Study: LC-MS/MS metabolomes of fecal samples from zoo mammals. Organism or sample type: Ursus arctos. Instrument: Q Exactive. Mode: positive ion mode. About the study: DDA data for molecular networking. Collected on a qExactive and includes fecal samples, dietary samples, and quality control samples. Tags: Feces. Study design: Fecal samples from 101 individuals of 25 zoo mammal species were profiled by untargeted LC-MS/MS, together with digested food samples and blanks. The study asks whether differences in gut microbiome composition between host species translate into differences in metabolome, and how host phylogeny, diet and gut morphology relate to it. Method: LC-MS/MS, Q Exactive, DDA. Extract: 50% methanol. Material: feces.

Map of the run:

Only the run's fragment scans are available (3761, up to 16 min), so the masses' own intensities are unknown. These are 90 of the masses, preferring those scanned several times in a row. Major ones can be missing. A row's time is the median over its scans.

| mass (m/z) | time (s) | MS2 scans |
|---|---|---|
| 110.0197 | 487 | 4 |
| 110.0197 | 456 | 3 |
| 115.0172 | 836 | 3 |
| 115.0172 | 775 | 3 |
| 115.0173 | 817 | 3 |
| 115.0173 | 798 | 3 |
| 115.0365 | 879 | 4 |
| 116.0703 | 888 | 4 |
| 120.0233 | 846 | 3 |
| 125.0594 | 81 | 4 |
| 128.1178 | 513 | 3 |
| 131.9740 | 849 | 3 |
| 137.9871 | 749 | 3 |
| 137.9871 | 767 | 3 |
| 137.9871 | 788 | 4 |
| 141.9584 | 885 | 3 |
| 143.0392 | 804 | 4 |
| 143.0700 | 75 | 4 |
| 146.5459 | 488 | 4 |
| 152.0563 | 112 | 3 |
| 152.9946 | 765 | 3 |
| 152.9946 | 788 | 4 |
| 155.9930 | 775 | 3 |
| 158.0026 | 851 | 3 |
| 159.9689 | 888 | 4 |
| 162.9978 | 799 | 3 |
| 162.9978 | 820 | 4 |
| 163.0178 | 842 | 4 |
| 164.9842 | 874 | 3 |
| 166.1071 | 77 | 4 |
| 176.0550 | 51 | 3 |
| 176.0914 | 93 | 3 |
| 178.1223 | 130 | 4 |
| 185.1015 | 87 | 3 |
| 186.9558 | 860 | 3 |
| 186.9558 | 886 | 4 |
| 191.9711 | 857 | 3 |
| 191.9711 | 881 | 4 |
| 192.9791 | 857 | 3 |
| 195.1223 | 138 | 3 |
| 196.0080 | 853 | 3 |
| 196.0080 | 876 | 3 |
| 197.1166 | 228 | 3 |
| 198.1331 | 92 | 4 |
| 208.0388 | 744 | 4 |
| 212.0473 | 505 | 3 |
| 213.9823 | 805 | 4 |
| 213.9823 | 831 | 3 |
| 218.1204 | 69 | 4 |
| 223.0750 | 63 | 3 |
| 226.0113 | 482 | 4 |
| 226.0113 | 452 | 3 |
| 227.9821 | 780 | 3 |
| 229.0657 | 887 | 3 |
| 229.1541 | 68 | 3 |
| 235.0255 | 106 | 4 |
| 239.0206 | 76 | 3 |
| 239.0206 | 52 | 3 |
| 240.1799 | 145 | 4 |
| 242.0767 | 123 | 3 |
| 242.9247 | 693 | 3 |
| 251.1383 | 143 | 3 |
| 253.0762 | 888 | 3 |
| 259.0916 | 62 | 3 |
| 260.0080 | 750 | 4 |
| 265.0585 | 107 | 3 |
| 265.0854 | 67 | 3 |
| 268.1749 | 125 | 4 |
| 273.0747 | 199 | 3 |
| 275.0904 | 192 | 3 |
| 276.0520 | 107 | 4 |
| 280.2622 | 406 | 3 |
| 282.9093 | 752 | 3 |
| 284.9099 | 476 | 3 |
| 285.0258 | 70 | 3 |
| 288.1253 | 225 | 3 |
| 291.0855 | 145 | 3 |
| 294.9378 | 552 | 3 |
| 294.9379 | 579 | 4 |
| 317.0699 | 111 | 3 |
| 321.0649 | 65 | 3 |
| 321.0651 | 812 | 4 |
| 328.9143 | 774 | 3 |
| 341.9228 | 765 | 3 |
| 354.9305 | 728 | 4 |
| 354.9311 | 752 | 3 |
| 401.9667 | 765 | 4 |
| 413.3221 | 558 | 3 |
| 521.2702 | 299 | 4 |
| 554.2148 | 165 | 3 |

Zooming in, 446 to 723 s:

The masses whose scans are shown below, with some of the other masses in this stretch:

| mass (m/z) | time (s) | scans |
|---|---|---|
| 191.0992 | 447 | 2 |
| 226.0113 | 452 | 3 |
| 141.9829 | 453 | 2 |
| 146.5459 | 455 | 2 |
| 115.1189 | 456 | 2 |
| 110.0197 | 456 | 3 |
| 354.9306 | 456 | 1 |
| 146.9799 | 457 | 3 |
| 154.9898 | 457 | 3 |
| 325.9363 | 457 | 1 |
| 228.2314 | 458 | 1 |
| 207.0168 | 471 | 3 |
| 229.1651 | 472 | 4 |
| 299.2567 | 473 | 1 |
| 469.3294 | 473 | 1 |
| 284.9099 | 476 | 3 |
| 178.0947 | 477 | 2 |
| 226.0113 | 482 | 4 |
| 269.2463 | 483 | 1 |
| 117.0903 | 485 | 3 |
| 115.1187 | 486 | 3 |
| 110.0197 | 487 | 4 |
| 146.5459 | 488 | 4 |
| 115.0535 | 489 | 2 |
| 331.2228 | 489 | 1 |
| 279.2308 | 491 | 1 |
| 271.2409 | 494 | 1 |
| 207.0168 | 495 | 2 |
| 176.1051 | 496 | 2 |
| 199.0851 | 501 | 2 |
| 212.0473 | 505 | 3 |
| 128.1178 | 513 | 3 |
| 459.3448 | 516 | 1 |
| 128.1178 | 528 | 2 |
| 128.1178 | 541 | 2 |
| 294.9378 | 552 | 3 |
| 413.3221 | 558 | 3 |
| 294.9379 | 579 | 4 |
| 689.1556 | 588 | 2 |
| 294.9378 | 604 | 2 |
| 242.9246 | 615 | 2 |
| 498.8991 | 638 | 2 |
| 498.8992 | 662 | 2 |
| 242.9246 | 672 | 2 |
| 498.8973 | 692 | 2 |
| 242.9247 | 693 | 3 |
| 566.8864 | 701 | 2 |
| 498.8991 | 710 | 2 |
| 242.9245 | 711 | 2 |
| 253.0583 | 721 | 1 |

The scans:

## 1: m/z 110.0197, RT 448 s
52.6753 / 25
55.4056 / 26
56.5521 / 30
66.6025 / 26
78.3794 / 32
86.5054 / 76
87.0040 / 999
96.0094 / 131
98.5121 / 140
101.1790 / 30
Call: Likely inorganic or metal-containing ion. This scan alone may not settle the call. (p = 0.90)

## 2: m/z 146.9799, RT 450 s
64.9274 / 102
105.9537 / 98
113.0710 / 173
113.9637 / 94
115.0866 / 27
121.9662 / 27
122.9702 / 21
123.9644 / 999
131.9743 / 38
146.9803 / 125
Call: Likely inorganic or metal-containing ion. (p = 0.80)

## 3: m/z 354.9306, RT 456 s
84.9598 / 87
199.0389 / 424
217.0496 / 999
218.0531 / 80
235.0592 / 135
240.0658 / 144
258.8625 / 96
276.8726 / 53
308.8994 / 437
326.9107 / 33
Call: Likely inorganic or metal-containing ion. This scan alone may not settle the call. (p = 0.78)

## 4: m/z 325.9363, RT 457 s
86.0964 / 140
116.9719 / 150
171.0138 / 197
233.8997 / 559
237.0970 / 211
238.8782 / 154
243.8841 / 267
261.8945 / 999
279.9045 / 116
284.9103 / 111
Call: Likely inorganic or metal-containing ion. (p = 0.80)

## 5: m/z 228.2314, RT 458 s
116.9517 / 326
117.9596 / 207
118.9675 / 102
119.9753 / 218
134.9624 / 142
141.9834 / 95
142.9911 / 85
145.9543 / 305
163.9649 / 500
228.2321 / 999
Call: Likely inorganic or metal-containing ion. (p = 0.80)

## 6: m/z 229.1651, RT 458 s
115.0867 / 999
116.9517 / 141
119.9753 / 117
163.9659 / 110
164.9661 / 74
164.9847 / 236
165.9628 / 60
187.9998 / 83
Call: Composition C10H21N4O2+; not identified further. (p = 0.99).
Peaks:
m/z 115.0867 C5H11N2O+ (C5H10N2O lost)

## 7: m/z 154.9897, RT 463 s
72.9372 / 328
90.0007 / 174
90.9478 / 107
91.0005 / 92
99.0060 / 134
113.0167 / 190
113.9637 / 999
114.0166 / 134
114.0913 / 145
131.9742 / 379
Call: Reads as iron adduct ion (FeC4H7N2O+). (p = 0.91)

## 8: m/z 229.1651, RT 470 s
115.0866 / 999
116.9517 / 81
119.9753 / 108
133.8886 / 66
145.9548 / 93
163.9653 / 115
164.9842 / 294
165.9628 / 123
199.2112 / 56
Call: Composition C10H21N4O2+; not identified further. (p = 0.99).
Peaks:
m/z 115.0866 C5H11N2O+ (C5H10N2O lost)

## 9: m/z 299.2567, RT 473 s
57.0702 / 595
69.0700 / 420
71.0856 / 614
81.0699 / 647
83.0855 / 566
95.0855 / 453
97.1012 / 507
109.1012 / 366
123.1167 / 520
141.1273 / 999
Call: Composition C18H35O3+; not identified further. (p = 1.00). Likely class: Fatty Acyls.
Peaks:
m/z 57.0702 C4H9+
m/z 69.0700 C5H9+
m/z 71.0856 C5H11+
m/z 81.0699 C6H9+
m/z 83.0855 C6H11+
m/z 95.0855 C7H11+
m/z 97.1012 C7H13+
m/z 109.1012 C8H13+ (C10H22O3 lost)
m/z 123.1167 C9H15+ (C9H20O3 lost)
m/z 141.1273 C9H17O+ (C9H18O2 lost)

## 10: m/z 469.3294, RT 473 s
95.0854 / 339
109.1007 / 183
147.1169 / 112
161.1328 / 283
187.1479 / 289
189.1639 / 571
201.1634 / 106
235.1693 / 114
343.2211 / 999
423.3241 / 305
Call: Ion C30H45O4+, likely [M+H]+ of C30H44O4; structure open. (p = 0.82).
Peaks:
m/z 95.0854 C7H11+
m/z 109.1007 C8H13+
m/z 147.1169 C11H15+
m/z 161.1328 C12H17+
m/z 187.1479 C14H19+
m/z 189.1639 C14H21+
m/z 201.1634 C15H21+
m/z 235.1693 C15H23O2+

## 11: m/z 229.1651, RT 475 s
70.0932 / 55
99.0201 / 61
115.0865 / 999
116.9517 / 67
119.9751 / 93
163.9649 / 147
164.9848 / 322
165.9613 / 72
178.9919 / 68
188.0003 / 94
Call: Composition C10H21N4O2+; not identified further. (p = 0.99).
Peaks:
m/z 115.0865 C5H11N2O+ (C5H10N2O lost)

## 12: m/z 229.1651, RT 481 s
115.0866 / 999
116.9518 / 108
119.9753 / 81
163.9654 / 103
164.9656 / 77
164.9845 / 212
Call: Composition C10H21N4O2+; not identified further. (p = 0.99).
Peaks:
m/z 115.0866 C5H11N2O+ (C5H10N2O lost)

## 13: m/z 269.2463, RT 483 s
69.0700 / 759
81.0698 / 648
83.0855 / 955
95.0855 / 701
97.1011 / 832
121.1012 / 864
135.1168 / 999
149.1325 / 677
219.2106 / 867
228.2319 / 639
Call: Ion C17H33O2+, likely [M+H]+ of C17H32O2; structure open. (p = 0.76). Likely class: Fatty Acyls.
Peaks:
m/z 69.0700 C5H9+
m/z 81.0698 C6H9+ (C11H24O2 lost)
m/z 83.0855 C6H11+ (C11H22O2 lost)
m/z 95.0855 C7H11+ (C10H22O2 lost)
m/z 97.1011 C7H13+ (C10H20O2 lost)
m/z 121.1012 C9H13+
m/z 135.1168 C10H15+
m/z 219.2106 C16H27+

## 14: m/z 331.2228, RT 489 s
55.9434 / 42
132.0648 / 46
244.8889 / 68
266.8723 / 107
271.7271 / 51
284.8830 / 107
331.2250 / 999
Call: Composition C19H32NaO3+; not identified further. This ion alone may not settle the call.

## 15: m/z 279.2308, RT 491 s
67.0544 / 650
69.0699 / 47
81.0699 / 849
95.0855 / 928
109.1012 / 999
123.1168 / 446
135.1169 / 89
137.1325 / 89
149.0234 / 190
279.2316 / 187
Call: Composition C18H31O2+; not identified further. (p = 1.00).
Peaks:
m/z 67.0544 C5H7+
m/z 69.0699 C5H9+
m/z 81.0699 C6H9+ (C12H22O2 lost)
m/z 95.0855 C7H11+ (C11H20O2 lost)
m/z 109.1012 C8H13+ (C10H18O2 lost)
m/z 123.1168 C9H15+ (C9H16O2 lost)
m/z 135.1169 C10H15+ (C8H16O2 lost)
m/z 137.1325 C10H17+ (C8H14O2 lost)
m/z 279.2316 C18H31O2+ (precursor)

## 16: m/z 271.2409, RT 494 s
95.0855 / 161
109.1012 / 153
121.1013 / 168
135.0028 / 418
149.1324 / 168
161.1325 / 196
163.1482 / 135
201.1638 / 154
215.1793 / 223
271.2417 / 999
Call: Composition C20H31+; not identified further. (p = 1.00).
Peaks:
m/z 95.0855 C7H11+ (C13H20 lost)
m/z 109.1012 C8H13+ (C12H18 lost)
m/z 121.1013 C9H13+ (C11H18 lost)
m/z 149.1324 C11H17+ (C9H14 lost)
m/z 161.1325 C12H17+ (C8H14 lost)
m/z 163.1482 C12H19+ (C8H12 lost)
m/z 201.1638 C15H21+ (C5H10 lost)
m/z 215.1793 C16H23+ (C4H8 lost)
m/z 271.2417 C20H31+ (precursor)

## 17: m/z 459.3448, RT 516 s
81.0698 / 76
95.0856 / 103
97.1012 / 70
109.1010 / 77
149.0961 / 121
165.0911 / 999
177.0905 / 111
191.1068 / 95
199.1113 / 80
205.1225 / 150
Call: Composition C29H47O4+; not identified further. (p = 1.00). Likely class: Prenol lipids.
Peaks:
m/z 81.0698 C6H9+
m/z 95.0856 C7H11+
m/z 97.1012 C7H13+
m/z 109.1010 C8H13+
m/z 149.0961 C10H13O+
m/z 165.0911 C10H13O2+
m/z 177.0905 C11H13O2+
m/z 191.1068 C12H15O2+
m/z 199.1113 C14H15O+
m/z 205.1225 C13H17O2+

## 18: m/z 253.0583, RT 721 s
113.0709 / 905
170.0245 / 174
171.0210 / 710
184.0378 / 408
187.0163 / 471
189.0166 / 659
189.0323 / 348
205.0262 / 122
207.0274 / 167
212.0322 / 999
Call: Low-mass fragments fit 113.0709 C5H9N2O+.

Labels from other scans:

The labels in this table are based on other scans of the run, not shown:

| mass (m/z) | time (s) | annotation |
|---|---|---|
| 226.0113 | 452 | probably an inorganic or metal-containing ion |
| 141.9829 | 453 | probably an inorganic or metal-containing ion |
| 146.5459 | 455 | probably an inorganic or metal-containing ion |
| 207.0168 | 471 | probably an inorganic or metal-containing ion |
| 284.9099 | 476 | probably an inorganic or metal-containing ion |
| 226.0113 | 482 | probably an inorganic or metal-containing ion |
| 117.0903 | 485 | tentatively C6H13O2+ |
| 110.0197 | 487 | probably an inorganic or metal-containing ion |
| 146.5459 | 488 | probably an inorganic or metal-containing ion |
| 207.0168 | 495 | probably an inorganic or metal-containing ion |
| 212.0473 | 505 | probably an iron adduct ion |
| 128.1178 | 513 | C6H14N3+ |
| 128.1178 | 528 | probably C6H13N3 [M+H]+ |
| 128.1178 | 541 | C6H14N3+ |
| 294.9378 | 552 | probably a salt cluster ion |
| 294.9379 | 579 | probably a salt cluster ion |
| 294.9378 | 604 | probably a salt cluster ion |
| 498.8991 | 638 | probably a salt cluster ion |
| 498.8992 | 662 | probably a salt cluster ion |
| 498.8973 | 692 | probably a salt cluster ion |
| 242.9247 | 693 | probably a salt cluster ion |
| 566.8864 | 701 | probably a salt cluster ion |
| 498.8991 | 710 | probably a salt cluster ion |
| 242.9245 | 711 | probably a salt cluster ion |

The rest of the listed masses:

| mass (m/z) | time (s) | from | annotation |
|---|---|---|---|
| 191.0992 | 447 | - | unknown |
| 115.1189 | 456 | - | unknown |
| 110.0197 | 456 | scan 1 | probably an inorganic or metal-containing ion |
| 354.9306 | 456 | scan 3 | probably an inorganic or metal-containing ion |
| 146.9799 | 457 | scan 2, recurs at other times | probably an inorganic or metal-containing ion (perhaps background, or a peak's tail) |
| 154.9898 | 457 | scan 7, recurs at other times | probably an iron adduct ion (perhaps background, or a peak's tail) |
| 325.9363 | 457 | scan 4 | probably an inorganic or metal-containing ion |
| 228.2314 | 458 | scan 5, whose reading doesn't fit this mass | unknown |
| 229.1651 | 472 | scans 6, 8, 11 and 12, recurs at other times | C10H21N4O2+ (perhaps background, or a peak's tail) |
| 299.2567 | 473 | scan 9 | C18H35O3+ |
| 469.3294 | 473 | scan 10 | probably C30H44O4 [M+H]+ |
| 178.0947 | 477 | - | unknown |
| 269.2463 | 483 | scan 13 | probably C17H32O2 [M+H]+ |
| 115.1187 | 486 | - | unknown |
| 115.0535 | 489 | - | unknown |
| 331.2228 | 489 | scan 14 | probably C19H32NaO3+ |
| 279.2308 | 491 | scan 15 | C18H31O2+ |
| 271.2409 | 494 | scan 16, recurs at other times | C20H31+ (perhaps background, or a peak's tail) |
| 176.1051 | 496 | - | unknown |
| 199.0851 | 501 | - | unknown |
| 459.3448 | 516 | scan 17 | C29H47O4+ |
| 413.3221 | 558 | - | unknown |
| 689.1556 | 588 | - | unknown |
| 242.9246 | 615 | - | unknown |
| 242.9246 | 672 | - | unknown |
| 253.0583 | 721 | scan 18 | unknown |